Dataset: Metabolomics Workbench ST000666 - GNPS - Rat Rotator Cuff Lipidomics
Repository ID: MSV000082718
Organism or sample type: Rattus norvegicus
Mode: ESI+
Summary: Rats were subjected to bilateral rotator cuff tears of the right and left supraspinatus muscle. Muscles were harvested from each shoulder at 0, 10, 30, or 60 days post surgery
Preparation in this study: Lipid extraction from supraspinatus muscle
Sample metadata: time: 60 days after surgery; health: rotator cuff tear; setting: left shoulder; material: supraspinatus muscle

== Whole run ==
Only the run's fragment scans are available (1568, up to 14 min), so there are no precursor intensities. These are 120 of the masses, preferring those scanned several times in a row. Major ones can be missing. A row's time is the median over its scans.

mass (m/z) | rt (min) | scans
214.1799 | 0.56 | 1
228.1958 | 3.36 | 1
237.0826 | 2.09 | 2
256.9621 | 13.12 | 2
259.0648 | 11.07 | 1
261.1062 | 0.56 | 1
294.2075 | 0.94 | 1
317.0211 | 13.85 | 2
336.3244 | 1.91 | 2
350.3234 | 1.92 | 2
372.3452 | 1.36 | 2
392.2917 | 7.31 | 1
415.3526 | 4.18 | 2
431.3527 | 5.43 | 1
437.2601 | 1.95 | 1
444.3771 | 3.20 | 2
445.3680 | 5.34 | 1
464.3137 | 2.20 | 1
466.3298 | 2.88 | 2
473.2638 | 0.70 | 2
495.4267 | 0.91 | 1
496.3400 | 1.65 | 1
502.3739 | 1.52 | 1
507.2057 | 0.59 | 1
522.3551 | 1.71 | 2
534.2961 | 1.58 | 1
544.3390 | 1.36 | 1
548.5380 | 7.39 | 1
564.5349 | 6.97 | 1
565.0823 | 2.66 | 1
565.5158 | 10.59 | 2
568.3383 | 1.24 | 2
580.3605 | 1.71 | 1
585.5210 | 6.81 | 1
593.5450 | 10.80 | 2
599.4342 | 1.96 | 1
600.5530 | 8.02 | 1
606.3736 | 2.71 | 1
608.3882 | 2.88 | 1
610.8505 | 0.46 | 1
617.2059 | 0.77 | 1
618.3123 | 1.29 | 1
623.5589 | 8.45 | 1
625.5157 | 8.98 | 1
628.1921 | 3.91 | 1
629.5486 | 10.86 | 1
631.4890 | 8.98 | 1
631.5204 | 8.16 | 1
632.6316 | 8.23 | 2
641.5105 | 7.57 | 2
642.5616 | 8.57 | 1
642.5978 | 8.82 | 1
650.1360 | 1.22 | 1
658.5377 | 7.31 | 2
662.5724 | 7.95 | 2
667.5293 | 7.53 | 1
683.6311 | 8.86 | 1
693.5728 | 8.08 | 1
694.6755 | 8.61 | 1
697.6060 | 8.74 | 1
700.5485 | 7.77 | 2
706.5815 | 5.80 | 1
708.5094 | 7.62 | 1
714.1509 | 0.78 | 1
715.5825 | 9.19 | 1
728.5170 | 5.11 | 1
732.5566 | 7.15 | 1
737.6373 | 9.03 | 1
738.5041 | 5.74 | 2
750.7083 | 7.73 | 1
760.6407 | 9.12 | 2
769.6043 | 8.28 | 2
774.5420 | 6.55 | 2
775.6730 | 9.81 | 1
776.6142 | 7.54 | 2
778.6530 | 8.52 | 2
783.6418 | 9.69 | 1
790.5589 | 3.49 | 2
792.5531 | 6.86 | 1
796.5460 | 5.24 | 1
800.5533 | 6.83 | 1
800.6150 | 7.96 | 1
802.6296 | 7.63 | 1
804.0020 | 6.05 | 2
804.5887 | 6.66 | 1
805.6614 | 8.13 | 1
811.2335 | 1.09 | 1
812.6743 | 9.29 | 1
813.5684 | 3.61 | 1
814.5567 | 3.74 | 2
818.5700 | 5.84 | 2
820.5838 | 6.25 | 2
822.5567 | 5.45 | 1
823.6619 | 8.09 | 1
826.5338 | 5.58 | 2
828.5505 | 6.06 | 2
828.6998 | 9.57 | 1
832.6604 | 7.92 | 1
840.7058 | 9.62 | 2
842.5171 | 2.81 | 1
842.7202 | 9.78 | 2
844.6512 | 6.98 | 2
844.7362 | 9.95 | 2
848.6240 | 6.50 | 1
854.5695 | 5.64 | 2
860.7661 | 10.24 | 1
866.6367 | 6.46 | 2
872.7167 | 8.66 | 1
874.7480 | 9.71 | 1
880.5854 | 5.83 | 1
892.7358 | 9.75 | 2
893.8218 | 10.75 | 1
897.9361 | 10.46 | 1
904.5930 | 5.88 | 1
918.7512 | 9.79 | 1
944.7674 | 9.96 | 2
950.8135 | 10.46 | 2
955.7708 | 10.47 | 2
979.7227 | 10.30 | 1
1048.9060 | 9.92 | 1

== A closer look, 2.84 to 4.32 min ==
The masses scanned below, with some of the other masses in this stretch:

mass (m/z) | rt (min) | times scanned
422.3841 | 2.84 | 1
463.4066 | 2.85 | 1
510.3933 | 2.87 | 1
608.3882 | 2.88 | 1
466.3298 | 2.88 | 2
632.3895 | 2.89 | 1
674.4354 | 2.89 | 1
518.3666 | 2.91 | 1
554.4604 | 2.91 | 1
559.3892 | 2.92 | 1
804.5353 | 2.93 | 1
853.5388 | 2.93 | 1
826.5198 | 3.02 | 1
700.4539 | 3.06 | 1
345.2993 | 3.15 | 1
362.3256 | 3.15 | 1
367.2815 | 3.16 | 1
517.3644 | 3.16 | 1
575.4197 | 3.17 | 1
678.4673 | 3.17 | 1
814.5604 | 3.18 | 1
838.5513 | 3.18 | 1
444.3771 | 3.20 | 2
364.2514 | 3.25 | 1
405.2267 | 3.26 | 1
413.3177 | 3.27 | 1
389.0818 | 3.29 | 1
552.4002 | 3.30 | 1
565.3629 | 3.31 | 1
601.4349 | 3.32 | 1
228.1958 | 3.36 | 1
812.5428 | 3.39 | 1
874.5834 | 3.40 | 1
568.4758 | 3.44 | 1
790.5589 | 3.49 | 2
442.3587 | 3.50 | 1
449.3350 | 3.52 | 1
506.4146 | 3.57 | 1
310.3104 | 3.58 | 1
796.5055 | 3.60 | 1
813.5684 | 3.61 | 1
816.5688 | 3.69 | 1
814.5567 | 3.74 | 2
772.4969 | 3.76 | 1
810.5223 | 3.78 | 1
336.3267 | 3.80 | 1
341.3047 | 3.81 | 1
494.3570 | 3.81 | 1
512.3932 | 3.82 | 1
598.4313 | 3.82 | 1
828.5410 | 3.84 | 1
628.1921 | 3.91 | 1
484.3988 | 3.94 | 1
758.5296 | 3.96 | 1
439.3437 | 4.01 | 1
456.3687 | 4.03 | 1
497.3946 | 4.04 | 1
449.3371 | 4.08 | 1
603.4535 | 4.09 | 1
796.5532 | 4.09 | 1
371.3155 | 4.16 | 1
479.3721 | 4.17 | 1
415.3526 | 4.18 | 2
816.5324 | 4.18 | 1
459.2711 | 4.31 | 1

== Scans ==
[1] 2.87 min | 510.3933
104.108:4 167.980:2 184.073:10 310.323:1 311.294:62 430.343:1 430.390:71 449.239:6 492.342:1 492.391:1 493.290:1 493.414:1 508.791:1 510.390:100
Best ion formula, uncertain: C26H57NO6P+. Class: Glycerophospholipids.
Annotated peaks: 184.073 = C5H15NO4P+; 311.294 = C20H39O2+; 510.390 = C26H57NO6P+ (precursor)

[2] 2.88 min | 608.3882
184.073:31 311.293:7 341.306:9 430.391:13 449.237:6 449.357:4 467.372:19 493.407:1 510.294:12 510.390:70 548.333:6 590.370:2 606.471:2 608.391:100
Best ion formula, uncertain: C30H59NO9P+. Class: Glycerophospholipids. A better scan would help confirm this.
Annotated peaks: 184.073 = C5H15NO4P+; 311.293 = C20H39O2+; 341.306 = C21H41O3+; 430.391 = C25H52NO4+; 467.372 = C28H51O5+; 510.390 = C26H57NO6P+ loss of C4H2O3; 548.333 = C27H51NO8P+ loss of C3H8O; 608.391 = C30H59NO9P+ (precursor)

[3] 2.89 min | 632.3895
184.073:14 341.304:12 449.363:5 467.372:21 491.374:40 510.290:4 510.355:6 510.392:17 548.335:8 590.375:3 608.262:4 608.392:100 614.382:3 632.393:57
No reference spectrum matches. Candidate ion formulas, none certain: C32H59NO9P+ 0.74; C34H54N3O8+ 0.09. Top candidate: [M+H]+ of C32H58NO9P. If C32H59NO9P+: fragment formulas: 548.335 C27H51NO8P+, 510.355 C25H53NO7P+, 491.374 C30H51O5+, 467.372 C28H51O5+, 449.363 C28H49O4+, 341.304 C21H41O3+. Precursor loses C2H8NO4P to 491.374.

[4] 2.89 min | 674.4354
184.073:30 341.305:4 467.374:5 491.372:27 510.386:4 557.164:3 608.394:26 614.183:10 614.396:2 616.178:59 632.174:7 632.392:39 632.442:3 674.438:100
Best ion formula, uncertain: C33H66NNaO9P+.
Annotated peaks: 341.305 = C21H41O3+; 632.392 = C30H60NNaO9P+ loss of C3H6; 674.438 = C33H66NNaO9P+ (precursor)

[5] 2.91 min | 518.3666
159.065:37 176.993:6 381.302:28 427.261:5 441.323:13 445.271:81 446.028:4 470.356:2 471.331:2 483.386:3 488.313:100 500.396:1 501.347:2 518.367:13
Composition C27H52NO8+; not identified further. A better scan would help confirm this.

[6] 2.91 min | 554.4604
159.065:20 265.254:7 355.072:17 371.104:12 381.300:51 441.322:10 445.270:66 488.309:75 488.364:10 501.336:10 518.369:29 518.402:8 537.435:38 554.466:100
Best ion formula, uncertain: C29H64NO8+. A better scan would help confirm this. Much of the strong signal is not assigned to this ion.

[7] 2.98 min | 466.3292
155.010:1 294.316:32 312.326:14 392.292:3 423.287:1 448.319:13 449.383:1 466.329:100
C23H49NO6P+; most likely C23H48NO6P as [M+H]+. No structure assigned. Class: Glycerophospholipids.
Annotated peaks: 294.316 = C20H40N+; 312.326 = C20H42NO+; 392.292 = C20H43NO4P+ loss of C3H6O2; 448.319 = C23H47NO5P+ loss of H2O; 466.329 = C23H49NO6P+ (precursor)

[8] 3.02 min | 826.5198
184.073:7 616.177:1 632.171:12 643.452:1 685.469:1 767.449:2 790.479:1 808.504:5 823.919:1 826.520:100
C44H77NO11P+; most likely C44H76NO11P as [M+H]+. No structure assigned.

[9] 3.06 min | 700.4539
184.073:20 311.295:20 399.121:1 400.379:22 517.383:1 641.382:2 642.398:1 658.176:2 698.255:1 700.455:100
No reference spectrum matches. Candidate ion formulas, none certain: C44H62NO6+ 0.16.

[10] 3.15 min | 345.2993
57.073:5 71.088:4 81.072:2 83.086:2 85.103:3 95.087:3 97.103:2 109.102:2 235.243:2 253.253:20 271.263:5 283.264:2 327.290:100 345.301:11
Composition C20H41O4+; not identified further. Class: Glycerolipids.
Annotated peaks: 253.253 = C17H33O+ loss of C3H8O3; 271.263 = C17H35O2+ loss of C3H6O2; 327.290 = C20H39O3+ loss of H2O; 345.301 = C20H41O4+ (precursor)

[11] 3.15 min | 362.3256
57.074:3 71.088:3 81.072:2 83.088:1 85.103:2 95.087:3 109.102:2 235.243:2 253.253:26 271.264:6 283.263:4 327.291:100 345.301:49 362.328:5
Likely the lipid MG 17:0 (C20H40O4, [M+NH4]+).
Annotated peaks: 253.253 = C17H33O+; 271.264 = C17H35O2+ loss of C3H9NO2; 283.263 = C18H35O2+; 327.291 = C20H39O3+ loss of H2O + NH3; 345.301 = C20H41O4+ loss of NH3; 362.328 = C20H44NO4+ (precursor)

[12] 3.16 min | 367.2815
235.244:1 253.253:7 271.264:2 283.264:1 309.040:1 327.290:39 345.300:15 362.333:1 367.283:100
Comes out with scan 11, and the two masses fit one molecule, C20H40O4, as [M+NH4]+ there and [M+Na]+ here. The ion is then C20H40NaO4+.
Annotated peaks: 253.253 = C17H33O+; 271.264 = C17H35O2+ loss of C3H5NaO2; 327.290 = C20H39O3+ loss of HNaO; 367.283 = C20H40NaO4+ (precursor)

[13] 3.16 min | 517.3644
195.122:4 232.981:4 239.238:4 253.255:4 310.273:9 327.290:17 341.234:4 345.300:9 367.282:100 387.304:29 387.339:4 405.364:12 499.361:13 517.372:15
Composition C27H53N2O5S+; not identified further. A better scan would help confirm this.

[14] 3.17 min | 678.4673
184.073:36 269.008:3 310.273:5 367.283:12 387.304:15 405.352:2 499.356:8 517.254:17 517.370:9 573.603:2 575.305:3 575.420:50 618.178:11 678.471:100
Tentatively the lipid PC 27:1;O (C35H68NO9P, [M+H]+). A better scan would help confirm this.
Annotated peaks: 184.073 = C5H15NO4P+; 310.273 = C19H36NO2+; 367.283 = C22H39O4+; 387.304 = C22H44O3P+; 499.356 = C28H52O5P+; 575.420 = C34H57NO6+•; 678.471 = C35H69NO9P+ (precursor)

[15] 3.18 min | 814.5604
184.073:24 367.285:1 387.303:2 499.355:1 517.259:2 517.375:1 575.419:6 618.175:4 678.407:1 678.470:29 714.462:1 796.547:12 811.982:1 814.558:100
Best ion formula, uncertain: C44H81NO10P+.
Annotated peaks: 184.073 = C5H15NO4P+; 367.285 = C22H39O4+; 387.303 = C22H44O3P+; 517.259 = C25H42O9P+; 678.470 = C35H69NO9P+; 796.547 = C44H79NO9P+ loss of H2O; 814.558 = C44H81NO10P+ (precursor)

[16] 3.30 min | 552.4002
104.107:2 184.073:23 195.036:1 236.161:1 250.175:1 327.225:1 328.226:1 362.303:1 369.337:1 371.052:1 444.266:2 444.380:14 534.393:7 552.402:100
Lipid: LPC 20:0 (C28H58NO7P, [M+H]+).
Annotated peaks: 104.107 = C5H14NO+; 184.073 = C5H15NO4P+; 369.337 = C23H45O3+; 534.393 = C28H57NO6P+ loss of H2O; 552.402 = C28H59NO7P+ (precursor)

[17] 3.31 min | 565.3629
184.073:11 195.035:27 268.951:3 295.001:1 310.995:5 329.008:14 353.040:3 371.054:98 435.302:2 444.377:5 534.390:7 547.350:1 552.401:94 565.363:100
Composition C29H54N2NaO5S+; not identified further. Another ion of the same compound would help confirm this. Much of the strong signal is not assigned to this ion.

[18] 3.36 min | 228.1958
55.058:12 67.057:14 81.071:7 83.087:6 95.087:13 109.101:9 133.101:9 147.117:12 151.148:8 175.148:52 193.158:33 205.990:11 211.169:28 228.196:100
Composition C13H26NO2+; not identified further. Class: Fatty Acyls.
Annotated peaks: 95.087 = C7H11+; 109.101 = C8H13+; 133.101 = C10H13+; 147.117 = C11H15+; 151.148 = C11H19+ loss of C2H7NO2; 175.148 = C13H19+ loss of 2 H2O + NH3; 193.158 = C13H21O+ loss of H2O + NH3; 211.169 = C13H23O2+ loss of NH3; 228.196 = C13H26NO2+ (precursor)

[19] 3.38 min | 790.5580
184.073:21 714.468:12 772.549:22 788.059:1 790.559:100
Composition C42H81NO10P+; not identified further.
Annotated peaks: 184.073 = C5H15NO4P+; 772.549 = C42H79NO9P+ loss of H2O; 790.559 = C42H81NO10P+ (precursor)

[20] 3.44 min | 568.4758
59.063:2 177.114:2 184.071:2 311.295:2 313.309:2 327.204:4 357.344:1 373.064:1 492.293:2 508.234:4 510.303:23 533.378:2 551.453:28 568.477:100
Best ion formula, uncertain: C30H66NO8+. A better scan would help confirm this.

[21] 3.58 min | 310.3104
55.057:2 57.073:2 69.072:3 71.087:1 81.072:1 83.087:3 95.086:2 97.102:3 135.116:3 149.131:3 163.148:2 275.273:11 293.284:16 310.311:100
Composition C20H40NO+; not identified further.
Annotated peaks: 95.086 = C7H11+; 97.102 = C7H13+; 135.116 = C10H15+; 163.148 = C12H19+; 275.273 = C20H35+ loss of H2O + NH3; 293.284 = C20H37O+ loss of NH3; 310.311 = C20H40NO+ (precursor)

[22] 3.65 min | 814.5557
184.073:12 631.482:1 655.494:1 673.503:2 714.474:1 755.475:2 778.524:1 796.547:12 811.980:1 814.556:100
Best ion formula, uncertain: C44H81NO10P+.
Annotated peaks: 184.073 = C5H15NO4P+; 714.474 = C38H69NO9P+; 796.547 = C44H79NO9P+ loss of H2O; 814.556 = C44H81NO10P+ (precursor)

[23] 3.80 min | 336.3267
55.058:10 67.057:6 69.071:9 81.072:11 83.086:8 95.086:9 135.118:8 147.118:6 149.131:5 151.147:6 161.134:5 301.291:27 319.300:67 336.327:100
Best ion formula, uncertain: C22H42NO+.
Annotated peaks: 83.086 = C6H11+; 95.086 = C7H11+; 147.118 = C11H15+; 301.291 = C22H37+ loss of H2O + NH3; 319.300 = C22H39O+ loss of NH3; 336.327 = C22H42NO+ (precursor)

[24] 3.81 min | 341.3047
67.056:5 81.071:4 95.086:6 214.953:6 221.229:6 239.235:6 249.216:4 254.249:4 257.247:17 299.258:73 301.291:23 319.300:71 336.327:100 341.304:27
Best ion formula, uncertain: C21H41O3+. Much of the strong signal is not assigned to this ion.

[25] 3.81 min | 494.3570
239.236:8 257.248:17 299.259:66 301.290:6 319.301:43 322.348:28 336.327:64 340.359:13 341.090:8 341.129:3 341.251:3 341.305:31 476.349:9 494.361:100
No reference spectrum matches. Candidate ion formulas, none certain: C27H48N3O5+ 0.57; C25H53NO6P+ 0.42. Top candidate: [M+H]+ of C27H47N3O5. If C27H48N3O5+: assigned product ions: 476.349 C27H46N3O4+, 341.305 C21H41O3+, 336.327 C22H42NO+, 322.348 C22H44N+, 319.301 C22H39O+, 301.290 C22H37+, 299.259 C18H35O3+, 257.248 C16H33O2+. Precursor loses H2O to 476.349.

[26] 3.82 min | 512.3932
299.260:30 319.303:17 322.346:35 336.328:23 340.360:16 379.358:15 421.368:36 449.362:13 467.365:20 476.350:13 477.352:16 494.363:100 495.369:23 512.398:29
Best ion formula, uncertain: C29H54NO6+.
Annotated peaks: 299.260 = C18H35O3+; 322.346 = C22H44N+; 336.328 = C22H42NO+; 379.358 = C25H47O2+; 421.368 = C27H49O3+ loss of C2H5NO3; 449.362 = C28H49O4+ loss of CH5NO2; 476.350 = C29H48O5+•; 494.363 = C29H50O6+•; 512.398 = C29H54NO6+ (precursor)

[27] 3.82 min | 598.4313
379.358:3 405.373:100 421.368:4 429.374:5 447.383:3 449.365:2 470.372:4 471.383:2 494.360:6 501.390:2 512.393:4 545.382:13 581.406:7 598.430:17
C33H60NO8+; most likely C33H56O8 as [M+NH4]+. No structure assigned.
Ranked candidates for C33H56O8 [M+NH4]+: CCCCCCCCCCCCCCCCCCCCCc1cc(O)cc(OC2OC(C(=O)O)C(O)C(O)C2O)c1 (in silico): 21%; not listed: 79%
Annotated peaks: 405.373 = C27H49O2+; 429.374 = C29H49O2+; 512.393 = C29H54NO6+ loss of C4H6O2; 545.382 = C33H53O6+ loss of 2 H2O + NH3; 581.406 = C33H57O8+ loss of NH3; 598.430 = C33H60NO8+ (precursor)

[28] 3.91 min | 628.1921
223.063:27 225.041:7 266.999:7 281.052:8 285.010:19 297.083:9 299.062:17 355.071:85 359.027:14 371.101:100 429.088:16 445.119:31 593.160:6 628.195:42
Reads as siloxane background ion.

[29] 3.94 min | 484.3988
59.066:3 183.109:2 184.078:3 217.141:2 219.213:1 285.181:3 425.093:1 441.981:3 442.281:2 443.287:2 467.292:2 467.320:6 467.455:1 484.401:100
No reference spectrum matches. No confident formula.

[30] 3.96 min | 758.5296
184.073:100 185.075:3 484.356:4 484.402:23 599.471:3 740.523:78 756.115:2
Best ion formula, uncertain: C41H77NO9P+. Another ion of the same compound would help confirm this.
Annotated peaks: 184.073 = C5H15NO4P+; 484.356 = C27H51NO4P+; 484.402 = C28H54NO5+; 740.523 = C41H75NO8P+ loss of H2O

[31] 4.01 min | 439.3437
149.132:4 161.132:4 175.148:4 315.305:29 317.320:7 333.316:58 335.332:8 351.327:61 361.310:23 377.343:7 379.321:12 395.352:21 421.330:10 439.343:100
C26H47O5+; most likely C26H46O5 as [M+H]+. No structure assigned.
Ranked candidates for C26H46O5 [M+H]+: CCCCCCCCCCCCCCCCCC=C1CC(CO)(COC(C)=O)OC1=O: 46%; not listed: 54%
Annotated peaks: 149.132 = C11H17+; 161.132 = C12H17+; 175.148 = C13H19+; 315.305 = C23H39+; 317.320 = C23H41+; 333.316 = C23H41O+; 335.332 = C23H43O+; 351.327 = C23H43O2+ loss of C3H4O3; 361.310 = C24H41O2+ loss of C2H6O3; 377.343 = C25H45O2+ loss of CH2O3; 379.321 = C24H43O3+ loss of C2H4O2; 395.352 = C25H47O3+ loss of CO2; 421.330 = C26H45O4+ loss of H2O; 439.343 = C26H47O5+ (precursor)

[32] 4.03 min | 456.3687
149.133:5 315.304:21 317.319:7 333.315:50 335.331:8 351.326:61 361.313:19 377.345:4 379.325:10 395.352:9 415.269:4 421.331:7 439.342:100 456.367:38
Comes out with scan 31, and the two masses fit one molecule, C26H46O5, as [M+H]+ there and [M+NH4]+ here. That would make the ion C26H50NO5+.
Ranked candidates for C26H46O5 [M+NH4]+: CCCCCCCCCCCCCCCCCC=C1CC(CO)(COC(C)=O)OC1=O: 46%; not listed: 54%
Annotated peaks: 149.133 = C11H17+; 315.304 = C23H39+; 333.315 = C23H41O+; 335.331 = C23H43O+; 351.326 = C23H43O2+; 395.352 = C25H47O3+ loss of CH3NO2; 421.331 = C26H45O4+ loss of H2O + NH3; 439.342 = C26H47O5+ loss of NH3; 456.367 = C26H50NO5+ (precursor)

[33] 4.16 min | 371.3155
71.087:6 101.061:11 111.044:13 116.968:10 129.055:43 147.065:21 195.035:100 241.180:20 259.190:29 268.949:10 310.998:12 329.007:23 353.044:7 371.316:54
Likely Di(2-ethylhexyl) adipate, CCCCC(CC)COC(=O)CCCCC(=O)OCC(CC)CCCC (C22H42O4, [M+H]+).

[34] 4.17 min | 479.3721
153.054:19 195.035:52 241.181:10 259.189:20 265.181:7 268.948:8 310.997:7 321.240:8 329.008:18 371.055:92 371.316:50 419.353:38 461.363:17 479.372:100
Composition C29H51O5+; not identified further. A better scan would help confirm this.

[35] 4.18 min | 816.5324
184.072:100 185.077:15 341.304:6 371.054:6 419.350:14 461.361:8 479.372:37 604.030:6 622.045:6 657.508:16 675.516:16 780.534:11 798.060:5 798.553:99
Best ion formula, uncertain: C43H79NO11P+.

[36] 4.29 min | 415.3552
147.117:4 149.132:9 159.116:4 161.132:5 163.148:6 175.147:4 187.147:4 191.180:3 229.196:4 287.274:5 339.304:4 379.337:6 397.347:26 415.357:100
Composition C28H47O2+; not identified further.
Annotated peaks: 147.117 = C11H15+; 149.132 = C11H17+; 163.148 = C12H19+; 191.180 = C14H23+; 229.196 = C17H25+; 287.274 = C21H35+; 339.304 = C25H39+ loss of C3H8O2; 379.337 = C28H43+ loss of 2 H2O; 397.347 = C28H45O+ loss of H2O; 415.357 = C28H47O2+ (precursor)

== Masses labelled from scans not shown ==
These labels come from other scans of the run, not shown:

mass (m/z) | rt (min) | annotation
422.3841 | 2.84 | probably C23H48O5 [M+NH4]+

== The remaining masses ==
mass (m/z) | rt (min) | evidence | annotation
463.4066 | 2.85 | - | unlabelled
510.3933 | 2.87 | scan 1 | tentatively C26H57NO6P+
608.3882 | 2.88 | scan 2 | tentatively C30H59NO9P+
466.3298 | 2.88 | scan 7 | probably C23H48NO6P [M+H]+
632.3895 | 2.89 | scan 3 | unlabelled
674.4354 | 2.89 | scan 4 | tentatively C33H66NNaO9P+
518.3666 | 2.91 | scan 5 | probably C27H52NO8+
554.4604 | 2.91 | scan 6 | tentatively C29H64NO8+ (the spectrum may be mixed)
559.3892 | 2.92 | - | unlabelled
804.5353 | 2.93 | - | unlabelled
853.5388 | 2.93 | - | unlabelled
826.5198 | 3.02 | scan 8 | probably C44H76NO11P [M+H]+
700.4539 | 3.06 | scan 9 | unlabelled
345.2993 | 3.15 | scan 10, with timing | probably [M+H]+ of the molecule that gives 362.3256 (likely MG 17:0)
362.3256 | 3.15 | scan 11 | likely MG 17:0, C20H40O4 [M+NH4]+
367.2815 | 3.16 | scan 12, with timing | probably [M+Na]+ of the molecule that gives 362.3256 (likely MG 17:0)
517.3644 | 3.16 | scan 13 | probably C27H53N2O5S+
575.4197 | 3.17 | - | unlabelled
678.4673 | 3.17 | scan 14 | tentatively PC 27:1;O, C35H68NO9P [M+H]+
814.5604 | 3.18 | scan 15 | tentatively C44H81NO10P+
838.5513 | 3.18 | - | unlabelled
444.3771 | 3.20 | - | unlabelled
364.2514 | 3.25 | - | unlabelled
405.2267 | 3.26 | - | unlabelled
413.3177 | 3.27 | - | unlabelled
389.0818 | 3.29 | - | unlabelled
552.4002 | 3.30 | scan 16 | LPC 20:0, C28H58NO7P [M+H]+
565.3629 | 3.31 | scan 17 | probably C29H54N2NaO5S+ (the spectrum may be mixed)
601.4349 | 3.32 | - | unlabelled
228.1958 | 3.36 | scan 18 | C13H26NO2+
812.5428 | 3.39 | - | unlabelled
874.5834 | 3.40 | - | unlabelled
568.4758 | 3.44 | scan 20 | tentatively C30H66NO8+
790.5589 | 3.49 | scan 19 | C42H81NO10P+
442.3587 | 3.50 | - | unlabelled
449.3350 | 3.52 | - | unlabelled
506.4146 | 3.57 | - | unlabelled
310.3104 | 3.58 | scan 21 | C20H40NO+
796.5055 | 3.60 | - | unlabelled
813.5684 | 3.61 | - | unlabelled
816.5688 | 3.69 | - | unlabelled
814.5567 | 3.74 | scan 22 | tentatively C44H81NO10P+
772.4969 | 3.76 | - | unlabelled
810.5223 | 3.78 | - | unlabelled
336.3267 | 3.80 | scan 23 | tentatively C22H42NO+
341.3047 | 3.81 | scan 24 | tentatively C21H41O3+ (the spectrum may be mixed)
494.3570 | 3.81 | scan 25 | unlabelled
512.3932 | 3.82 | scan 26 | tentatively C29H54NO6+
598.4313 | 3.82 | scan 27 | probably C33H56O8 [M+NH4]+
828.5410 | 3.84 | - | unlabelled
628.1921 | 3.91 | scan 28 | probably a siloxane background ion
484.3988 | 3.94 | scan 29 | unlabelled
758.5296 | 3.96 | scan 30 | tentatively C41H77NO9P+
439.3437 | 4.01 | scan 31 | probably C26H46O5 [M+H]+
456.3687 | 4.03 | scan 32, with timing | probably [M+NH4]+ of the molecule that gives 439.3437 (C26H46O5)
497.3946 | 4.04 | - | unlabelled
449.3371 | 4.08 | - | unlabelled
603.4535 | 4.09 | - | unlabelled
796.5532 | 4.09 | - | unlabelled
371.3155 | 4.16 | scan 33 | likely Di(2-ethylhexyl) adipate, C22H42O4 [M+H]+, usually a lab contaminant
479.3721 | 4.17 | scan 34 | probably C29H51O5+
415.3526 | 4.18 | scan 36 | C28H47O2+
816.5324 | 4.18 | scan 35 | tentatively C43H79NO11P+
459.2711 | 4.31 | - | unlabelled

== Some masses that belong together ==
- At 3.15 min, 3 masses probably come from one molecule, likely MG 17:0 (C20H40O4): 362.3256 [M+NH4]+, 345.2993 [M+H]+ and 367.2815 [M+Na]+.
- At 4.01 min, 2 masses probably come from one molecule, C26H46O5: 439.3437 [M+H]+ and 456.3687 [M+NH4]+.